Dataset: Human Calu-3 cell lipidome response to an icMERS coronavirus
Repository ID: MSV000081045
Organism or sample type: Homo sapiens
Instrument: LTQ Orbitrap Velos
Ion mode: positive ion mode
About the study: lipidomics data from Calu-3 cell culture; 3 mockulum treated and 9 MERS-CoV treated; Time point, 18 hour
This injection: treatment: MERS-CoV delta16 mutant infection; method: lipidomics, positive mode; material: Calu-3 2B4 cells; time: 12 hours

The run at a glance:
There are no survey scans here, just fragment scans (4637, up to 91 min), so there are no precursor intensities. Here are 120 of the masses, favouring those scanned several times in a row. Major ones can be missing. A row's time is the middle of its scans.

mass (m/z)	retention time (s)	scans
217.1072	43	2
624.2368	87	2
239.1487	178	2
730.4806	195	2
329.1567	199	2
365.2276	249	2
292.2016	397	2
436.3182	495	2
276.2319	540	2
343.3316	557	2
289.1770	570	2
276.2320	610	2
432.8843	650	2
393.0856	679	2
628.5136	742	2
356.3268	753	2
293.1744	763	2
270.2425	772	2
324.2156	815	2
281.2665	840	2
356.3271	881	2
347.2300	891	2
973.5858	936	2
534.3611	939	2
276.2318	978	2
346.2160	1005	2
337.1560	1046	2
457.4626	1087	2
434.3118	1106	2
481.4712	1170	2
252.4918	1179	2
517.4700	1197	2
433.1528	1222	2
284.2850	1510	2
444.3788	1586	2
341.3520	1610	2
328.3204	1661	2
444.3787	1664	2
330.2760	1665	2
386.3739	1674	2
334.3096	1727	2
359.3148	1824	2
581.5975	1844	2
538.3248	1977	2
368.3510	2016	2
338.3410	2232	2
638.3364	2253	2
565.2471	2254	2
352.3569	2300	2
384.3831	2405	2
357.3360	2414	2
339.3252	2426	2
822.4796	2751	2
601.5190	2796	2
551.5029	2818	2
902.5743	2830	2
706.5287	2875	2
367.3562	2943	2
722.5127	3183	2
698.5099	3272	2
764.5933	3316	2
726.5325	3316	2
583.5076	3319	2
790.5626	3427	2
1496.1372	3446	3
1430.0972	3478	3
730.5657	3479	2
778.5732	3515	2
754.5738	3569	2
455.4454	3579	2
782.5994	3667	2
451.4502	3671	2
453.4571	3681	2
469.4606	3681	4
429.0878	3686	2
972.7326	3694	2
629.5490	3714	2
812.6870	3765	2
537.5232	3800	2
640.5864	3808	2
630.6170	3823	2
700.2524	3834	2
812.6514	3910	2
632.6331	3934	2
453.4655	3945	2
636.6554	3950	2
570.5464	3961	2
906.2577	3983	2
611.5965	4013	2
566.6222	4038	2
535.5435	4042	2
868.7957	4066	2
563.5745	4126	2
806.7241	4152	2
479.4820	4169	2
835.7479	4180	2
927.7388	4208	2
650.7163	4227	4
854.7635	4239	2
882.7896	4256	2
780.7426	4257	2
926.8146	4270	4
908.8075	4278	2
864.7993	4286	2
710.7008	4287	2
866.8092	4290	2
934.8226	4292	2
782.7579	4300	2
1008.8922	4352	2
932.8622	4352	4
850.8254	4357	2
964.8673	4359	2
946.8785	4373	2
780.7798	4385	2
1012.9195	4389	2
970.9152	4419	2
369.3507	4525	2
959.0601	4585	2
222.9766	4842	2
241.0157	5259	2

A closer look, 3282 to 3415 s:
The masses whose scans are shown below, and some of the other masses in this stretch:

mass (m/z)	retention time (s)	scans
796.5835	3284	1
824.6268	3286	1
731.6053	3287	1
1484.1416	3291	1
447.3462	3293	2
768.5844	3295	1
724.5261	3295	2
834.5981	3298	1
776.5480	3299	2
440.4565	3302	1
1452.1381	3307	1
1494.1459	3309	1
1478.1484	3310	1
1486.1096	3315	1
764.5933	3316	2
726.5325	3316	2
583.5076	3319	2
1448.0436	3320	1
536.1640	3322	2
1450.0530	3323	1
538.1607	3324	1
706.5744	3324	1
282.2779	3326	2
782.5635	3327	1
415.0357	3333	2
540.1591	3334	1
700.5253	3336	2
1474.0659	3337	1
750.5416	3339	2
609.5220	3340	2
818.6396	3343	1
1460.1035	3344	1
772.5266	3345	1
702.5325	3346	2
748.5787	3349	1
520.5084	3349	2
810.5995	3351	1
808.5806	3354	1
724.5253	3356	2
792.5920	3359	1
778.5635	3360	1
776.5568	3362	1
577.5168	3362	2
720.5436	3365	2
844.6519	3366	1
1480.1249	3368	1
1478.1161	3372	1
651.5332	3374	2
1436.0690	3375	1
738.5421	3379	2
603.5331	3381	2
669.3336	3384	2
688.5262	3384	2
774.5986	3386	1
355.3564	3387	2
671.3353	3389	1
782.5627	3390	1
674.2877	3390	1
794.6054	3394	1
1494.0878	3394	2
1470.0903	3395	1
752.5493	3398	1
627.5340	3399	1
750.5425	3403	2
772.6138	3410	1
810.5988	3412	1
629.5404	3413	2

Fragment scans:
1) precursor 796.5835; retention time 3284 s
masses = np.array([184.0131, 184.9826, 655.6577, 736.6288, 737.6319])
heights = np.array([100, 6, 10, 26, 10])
Best ion formula, uncertain: C45H83NO8P+. Class: Glycerophospholipids. This scan alone may not settle the call.

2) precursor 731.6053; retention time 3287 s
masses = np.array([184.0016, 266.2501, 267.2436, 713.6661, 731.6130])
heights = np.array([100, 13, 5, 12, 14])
The ion is C41H84N2O6P+. This scan alone may not settle the call.

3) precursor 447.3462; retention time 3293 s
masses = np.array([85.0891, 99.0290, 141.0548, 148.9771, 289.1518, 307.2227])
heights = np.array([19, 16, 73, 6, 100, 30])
Best ion formula, uncertain: C28H47O4+. Much of the strong signal is not assigned to this ion.

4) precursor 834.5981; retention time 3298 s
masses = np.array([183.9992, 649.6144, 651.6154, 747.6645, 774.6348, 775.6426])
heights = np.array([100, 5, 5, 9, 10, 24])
Best ion formula, uncertain: C48H85NO8P+. This scan alone may not settle the call.

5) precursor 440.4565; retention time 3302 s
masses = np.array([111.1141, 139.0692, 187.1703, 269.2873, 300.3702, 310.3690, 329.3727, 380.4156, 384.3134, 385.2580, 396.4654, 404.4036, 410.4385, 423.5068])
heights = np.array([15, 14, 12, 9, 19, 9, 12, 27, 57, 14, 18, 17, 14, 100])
Best ion formula, uncertain: C27H58N3O+. This scan alone may not settle the call.

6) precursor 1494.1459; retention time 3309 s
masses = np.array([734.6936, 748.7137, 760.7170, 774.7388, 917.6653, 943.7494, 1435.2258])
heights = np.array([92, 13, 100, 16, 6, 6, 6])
Best ion formula, uncertain: C80H164N2NaO16P2+. Another ion of the same compound would help confirm this. Much of the strong signal is not assigned to this ion.

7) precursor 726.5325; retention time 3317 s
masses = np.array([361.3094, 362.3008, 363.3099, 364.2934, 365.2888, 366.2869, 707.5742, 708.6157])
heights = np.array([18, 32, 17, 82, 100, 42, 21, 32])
Best ion formula, uncertain: C41H75NO7P+. The selected precursor is its M+2 isotope peak.

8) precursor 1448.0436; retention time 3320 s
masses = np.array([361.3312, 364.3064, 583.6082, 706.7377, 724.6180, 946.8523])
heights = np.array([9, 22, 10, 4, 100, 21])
Best ion formula, uncertain: C82H149N2O14P2+. Another ion of the same compound would help confirm this. Much of the strong signal is not assigned to this ion.

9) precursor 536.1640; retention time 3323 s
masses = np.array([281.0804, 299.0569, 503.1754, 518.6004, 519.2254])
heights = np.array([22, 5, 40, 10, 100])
Reads as siloxane background ion. This scan alone may not settle the call.

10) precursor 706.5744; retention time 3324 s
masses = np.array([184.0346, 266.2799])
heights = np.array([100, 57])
Best ion formula, uncertain: C39H81NO7P+. This scan alone may not settle the call. Much of the strong signal is not assigned to this ion.

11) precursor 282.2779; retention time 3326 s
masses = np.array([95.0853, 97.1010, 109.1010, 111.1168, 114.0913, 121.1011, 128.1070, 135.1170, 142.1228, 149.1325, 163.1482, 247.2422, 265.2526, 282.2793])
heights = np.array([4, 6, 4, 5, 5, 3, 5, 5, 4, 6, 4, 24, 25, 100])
Tentatively the lipid FA 18:1 amide (C18H35NO, [M+H]+).
Peaks:
282.2793 C18H36NO+ (precursor)
265.2526 C18H33O+ loss of NH3
247.2422 C18H31+ loss of H2O + NH3
149.1325 C11H17+
142.1228 C8H16NO+
135.1170 C10H15+
128.1070 C7H14NO+
121.1011 C9H13+
114.0913 C6H12NO+
111.1168 C8H15+
109.1010 C8H13+
97.1010 C7H13+
95.0853 C7H11+

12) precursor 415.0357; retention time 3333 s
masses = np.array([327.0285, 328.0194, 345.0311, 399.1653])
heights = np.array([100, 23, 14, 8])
Reads as inorganic or metal-containing ion. This scan alone may not settle the call.

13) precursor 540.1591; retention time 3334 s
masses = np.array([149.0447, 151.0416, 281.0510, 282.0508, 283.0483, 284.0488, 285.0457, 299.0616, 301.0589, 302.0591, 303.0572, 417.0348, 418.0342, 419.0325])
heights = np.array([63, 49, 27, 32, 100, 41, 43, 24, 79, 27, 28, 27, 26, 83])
Small ions: 149.0447 C5H9O5+.

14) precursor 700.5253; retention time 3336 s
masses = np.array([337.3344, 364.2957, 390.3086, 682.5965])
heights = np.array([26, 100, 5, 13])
The ion is C39H75NO7P+. This scan alone may not settle the call.
Peaks:
364.2957 C23H40O3+•

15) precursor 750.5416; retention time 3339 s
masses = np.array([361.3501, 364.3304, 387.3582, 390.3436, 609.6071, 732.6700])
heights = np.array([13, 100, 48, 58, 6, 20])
The ion is C43H77NO7P+. This scan alone may not settle the call.

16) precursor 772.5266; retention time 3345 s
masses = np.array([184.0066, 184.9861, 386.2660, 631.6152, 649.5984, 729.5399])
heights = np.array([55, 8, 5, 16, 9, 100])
Best ion formula, uncertain: C43H76NNaO7P+. This scan alone may not settle the call. Much of the strong signal is not assigned to this ion.

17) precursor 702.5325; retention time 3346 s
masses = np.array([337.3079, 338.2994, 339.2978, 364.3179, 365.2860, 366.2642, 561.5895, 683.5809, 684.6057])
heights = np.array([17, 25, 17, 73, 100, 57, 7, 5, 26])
Best ion formula, uncertain: C39H75NO7P+. The selected precursor is its M+2 isotope peak.

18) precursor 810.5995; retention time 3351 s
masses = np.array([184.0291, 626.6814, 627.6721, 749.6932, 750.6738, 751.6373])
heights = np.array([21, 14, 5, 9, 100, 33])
The ion is C46H85NO8P+. This scan alone may not settle the call. Much of the strong signal is not assigned to this ion.

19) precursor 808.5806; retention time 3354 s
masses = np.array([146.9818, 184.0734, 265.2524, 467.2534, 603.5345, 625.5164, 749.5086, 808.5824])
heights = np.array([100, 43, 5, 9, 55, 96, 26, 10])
Tentatively the lipid PC 36:2 (C44H84NO8P, [M+Na]+). This scan alone may not settle the call.
Peaks:
808.5824 C44H84NNaO8P+ (precursor)
749.5086 C41H75NaO8P+ loss of C3H9N
603.5345 C39H71O4+
467.2534 C23H41NaO6P+
265.2524 C18H33O+
146.9818 C2H5NaO4P+

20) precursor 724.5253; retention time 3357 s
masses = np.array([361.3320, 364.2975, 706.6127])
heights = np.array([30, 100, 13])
Probably PE 36:3, C41H76NO8P, as [M+H-H2O]+. This scan alone may not settle the call.
Peaks:
364.2975 C19H43NO3P+
361.3320 C21H45O4+

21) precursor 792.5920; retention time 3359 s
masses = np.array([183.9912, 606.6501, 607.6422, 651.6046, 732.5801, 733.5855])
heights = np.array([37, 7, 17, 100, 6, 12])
Best ion formula, uncertain: C46H83NO7P+. This scan alone may not settle the call.

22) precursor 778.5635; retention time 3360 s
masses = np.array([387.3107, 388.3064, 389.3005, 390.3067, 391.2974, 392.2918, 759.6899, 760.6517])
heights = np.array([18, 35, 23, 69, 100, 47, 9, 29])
Best ion formula, uncertain: C45H79NO7P+. The selected precursor is its M+2 isotope peak.

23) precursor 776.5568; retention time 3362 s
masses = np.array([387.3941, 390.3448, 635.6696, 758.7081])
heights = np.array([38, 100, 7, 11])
Best ion formula, uncertain: C45H79NO7P+. This scan alone may not settle the call.

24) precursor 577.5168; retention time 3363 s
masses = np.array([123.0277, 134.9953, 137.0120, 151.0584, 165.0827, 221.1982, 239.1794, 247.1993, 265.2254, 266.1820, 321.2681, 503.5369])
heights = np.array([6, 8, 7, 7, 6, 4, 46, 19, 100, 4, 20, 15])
Best ion formula, uncertain: C37H69O4+. This scan alone may not settle the call.

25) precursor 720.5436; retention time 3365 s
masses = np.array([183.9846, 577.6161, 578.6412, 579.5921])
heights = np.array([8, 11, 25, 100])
Best ion formula, uncertain: C39H77NO8P+. The selected precursor is its M+2 isotope peak.

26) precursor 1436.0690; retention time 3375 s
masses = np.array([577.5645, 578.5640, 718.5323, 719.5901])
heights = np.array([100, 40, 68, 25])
Best ion formula, uncertain: C78H153N2O16P2+. Another ion of the same compound would help confirm this. Much of the strong signal is not assigned to this ion.

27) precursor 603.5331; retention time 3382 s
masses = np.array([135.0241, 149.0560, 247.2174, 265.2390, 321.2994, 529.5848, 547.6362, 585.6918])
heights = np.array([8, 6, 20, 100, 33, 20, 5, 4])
Best ion formula, uncertain: C39H71O4+. This scan alone may not settle the call.

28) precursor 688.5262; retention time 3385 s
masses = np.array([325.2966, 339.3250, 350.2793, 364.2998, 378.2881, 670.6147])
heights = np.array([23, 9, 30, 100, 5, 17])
Likely formula C38H74NO7P ([M+H]+, ion C38H75NO7P+). This scan alone may not settle the call.
Peaks:
364.2998 C26H38N+
339.3250 C22H43O2+

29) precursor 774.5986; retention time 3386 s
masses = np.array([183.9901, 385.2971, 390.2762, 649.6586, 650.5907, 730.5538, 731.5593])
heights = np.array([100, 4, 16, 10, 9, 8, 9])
Best ion formula, uncertain: C43H85NO8P+. Much of the strong signal is not assigned to this ion.

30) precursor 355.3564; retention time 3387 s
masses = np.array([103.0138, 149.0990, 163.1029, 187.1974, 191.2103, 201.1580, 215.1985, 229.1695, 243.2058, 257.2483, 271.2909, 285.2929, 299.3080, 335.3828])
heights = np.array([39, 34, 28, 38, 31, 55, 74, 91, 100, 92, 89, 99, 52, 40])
The ion is C23H47O2+. This scan alone may not settle the call. Much of the strong signal is not assigned to this ion.

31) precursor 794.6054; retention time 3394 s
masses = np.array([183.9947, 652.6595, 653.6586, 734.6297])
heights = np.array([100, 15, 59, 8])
Best ion formula, uncertain: C46H85NO7P+. This scan alone may not settle the call.

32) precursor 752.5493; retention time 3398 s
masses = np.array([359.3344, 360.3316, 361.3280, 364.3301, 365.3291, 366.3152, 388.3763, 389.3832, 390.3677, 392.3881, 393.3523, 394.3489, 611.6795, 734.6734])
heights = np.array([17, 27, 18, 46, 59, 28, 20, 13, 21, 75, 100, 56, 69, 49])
Best ion formula, uncertain: C43H77NO7P+. The selected precursor is its M+2 isotope peak.

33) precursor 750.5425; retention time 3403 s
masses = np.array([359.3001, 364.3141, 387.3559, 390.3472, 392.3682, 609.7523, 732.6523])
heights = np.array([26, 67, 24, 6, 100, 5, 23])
Best ion formula, uncertain: C43H77NO7P+. This scan alone may not settle the call.

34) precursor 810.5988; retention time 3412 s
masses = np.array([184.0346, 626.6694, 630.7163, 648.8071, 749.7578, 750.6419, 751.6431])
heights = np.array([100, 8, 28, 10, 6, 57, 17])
Best ion formula, uncertain: C46H85NO8P+. This scan alone may not settle the call. Much of the strong signal is not assigned to this ion.

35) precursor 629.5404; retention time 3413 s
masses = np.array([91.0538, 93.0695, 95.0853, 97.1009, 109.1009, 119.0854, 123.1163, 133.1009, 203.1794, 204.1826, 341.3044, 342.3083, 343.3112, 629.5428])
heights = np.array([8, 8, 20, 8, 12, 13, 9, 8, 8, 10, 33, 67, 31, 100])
Best ion formula, uncertain: C41H71O4+. The selected precursor is its M+2 isotope peak.

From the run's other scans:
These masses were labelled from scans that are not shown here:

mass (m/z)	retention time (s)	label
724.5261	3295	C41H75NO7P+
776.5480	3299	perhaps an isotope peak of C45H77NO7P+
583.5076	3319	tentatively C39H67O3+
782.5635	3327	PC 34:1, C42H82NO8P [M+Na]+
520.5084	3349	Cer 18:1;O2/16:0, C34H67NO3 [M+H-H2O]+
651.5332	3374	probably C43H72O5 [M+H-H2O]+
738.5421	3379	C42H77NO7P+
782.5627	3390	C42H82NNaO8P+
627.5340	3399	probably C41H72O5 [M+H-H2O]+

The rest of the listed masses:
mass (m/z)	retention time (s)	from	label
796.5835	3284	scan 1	tentatively C45H83NO8P+
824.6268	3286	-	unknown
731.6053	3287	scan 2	probably C41H84N2O6P+
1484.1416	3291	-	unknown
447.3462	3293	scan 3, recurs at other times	tentatively C28H47O4+ (the spectrum may be mixed) (perhaps background, or a peak's tail)
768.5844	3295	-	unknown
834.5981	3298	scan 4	tentatively C48H85NO8P+
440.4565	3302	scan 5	tentatively C27H58N3O+
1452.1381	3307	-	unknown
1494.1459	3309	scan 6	tentatively C80H164N2NaO16P2+ (the spectrum may be mixed)
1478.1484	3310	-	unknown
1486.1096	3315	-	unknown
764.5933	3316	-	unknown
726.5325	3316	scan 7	perhaps an isotope peak of C41H75NO7P+
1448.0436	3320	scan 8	tentatively C82H149N2O14P2+ (the spectrum may be mixed)
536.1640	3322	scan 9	probably a siloxane background ion
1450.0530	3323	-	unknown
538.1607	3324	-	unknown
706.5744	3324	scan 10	tentatively C39H81NO7P+ (the spectrum may be mixed)
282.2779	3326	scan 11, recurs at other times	tentatively FA 18:1 amide, C18H35NO [M+H]+, usually a lab contaminant (perhaps background, or a peak's tail)
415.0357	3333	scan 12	probably an inorganic or metal-containing ion
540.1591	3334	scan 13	unknown
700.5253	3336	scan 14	probably C39H75NO7P+
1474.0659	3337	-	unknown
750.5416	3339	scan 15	probably C43H77NO7P+
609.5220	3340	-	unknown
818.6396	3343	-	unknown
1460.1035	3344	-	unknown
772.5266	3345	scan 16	tentatively C43H76NNaO7P+ (the spectrum may be mixed)
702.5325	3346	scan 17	perhaps an isotope peak of C39H75NO7P+
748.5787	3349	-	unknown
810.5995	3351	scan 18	probably C46H85NO8P+ (the spectrum may be mixed)
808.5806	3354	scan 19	tentatively PC 36:2, C44H84NO8P [M+Na]+
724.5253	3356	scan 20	likely PE 36:3, C41H76NO8P [M+H-H2O]+
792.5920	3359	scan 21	tentatively C46H83NO7P+
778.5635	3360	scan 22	perhaps an isotope peak of C45H79NO7P+
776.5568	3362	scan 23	tentatively C45H79NO7P+
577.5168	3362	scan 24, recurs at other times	tentatively C37H69O4+ (perhaps background, or a peak's tail)
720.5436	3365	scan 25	perhaps an isotope peak of C39H77NO8P+
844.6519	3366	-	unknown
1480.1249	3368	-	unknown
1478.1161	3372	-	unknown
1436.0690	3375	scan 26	tentatively C78H153N2O16P2+ (the spectrum may be mixed)
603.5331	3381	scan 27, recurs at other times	tentatively C39H71O4+ (perhaps background, or a peak's tail)
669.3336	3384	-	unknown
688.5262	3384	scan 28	probably C38H74NO7P [M+H]+
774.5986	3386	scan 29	tentatively C43H85NO8P+ (the spectrum may be mixed)
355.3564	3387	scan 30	probably C23H47O2+ (the spectrum may be mixed)
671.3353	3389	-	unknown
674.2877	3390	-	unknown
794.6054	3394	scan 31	tentatively C46H85NO7P+
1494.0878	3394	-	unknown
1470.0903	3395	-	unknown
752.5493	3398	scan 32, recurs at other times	perhaps an isotope peak of C43H77NO7P+ (perhaps background, or a peak's tail)
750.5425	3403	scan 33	tentatively C43H77NO7P+
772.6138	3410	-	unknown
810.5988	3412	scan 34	tentatively C46H85NO8P+ (the spectrum may be mixed)
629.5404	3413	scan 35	perhaps an isotope peak of C41H71O4+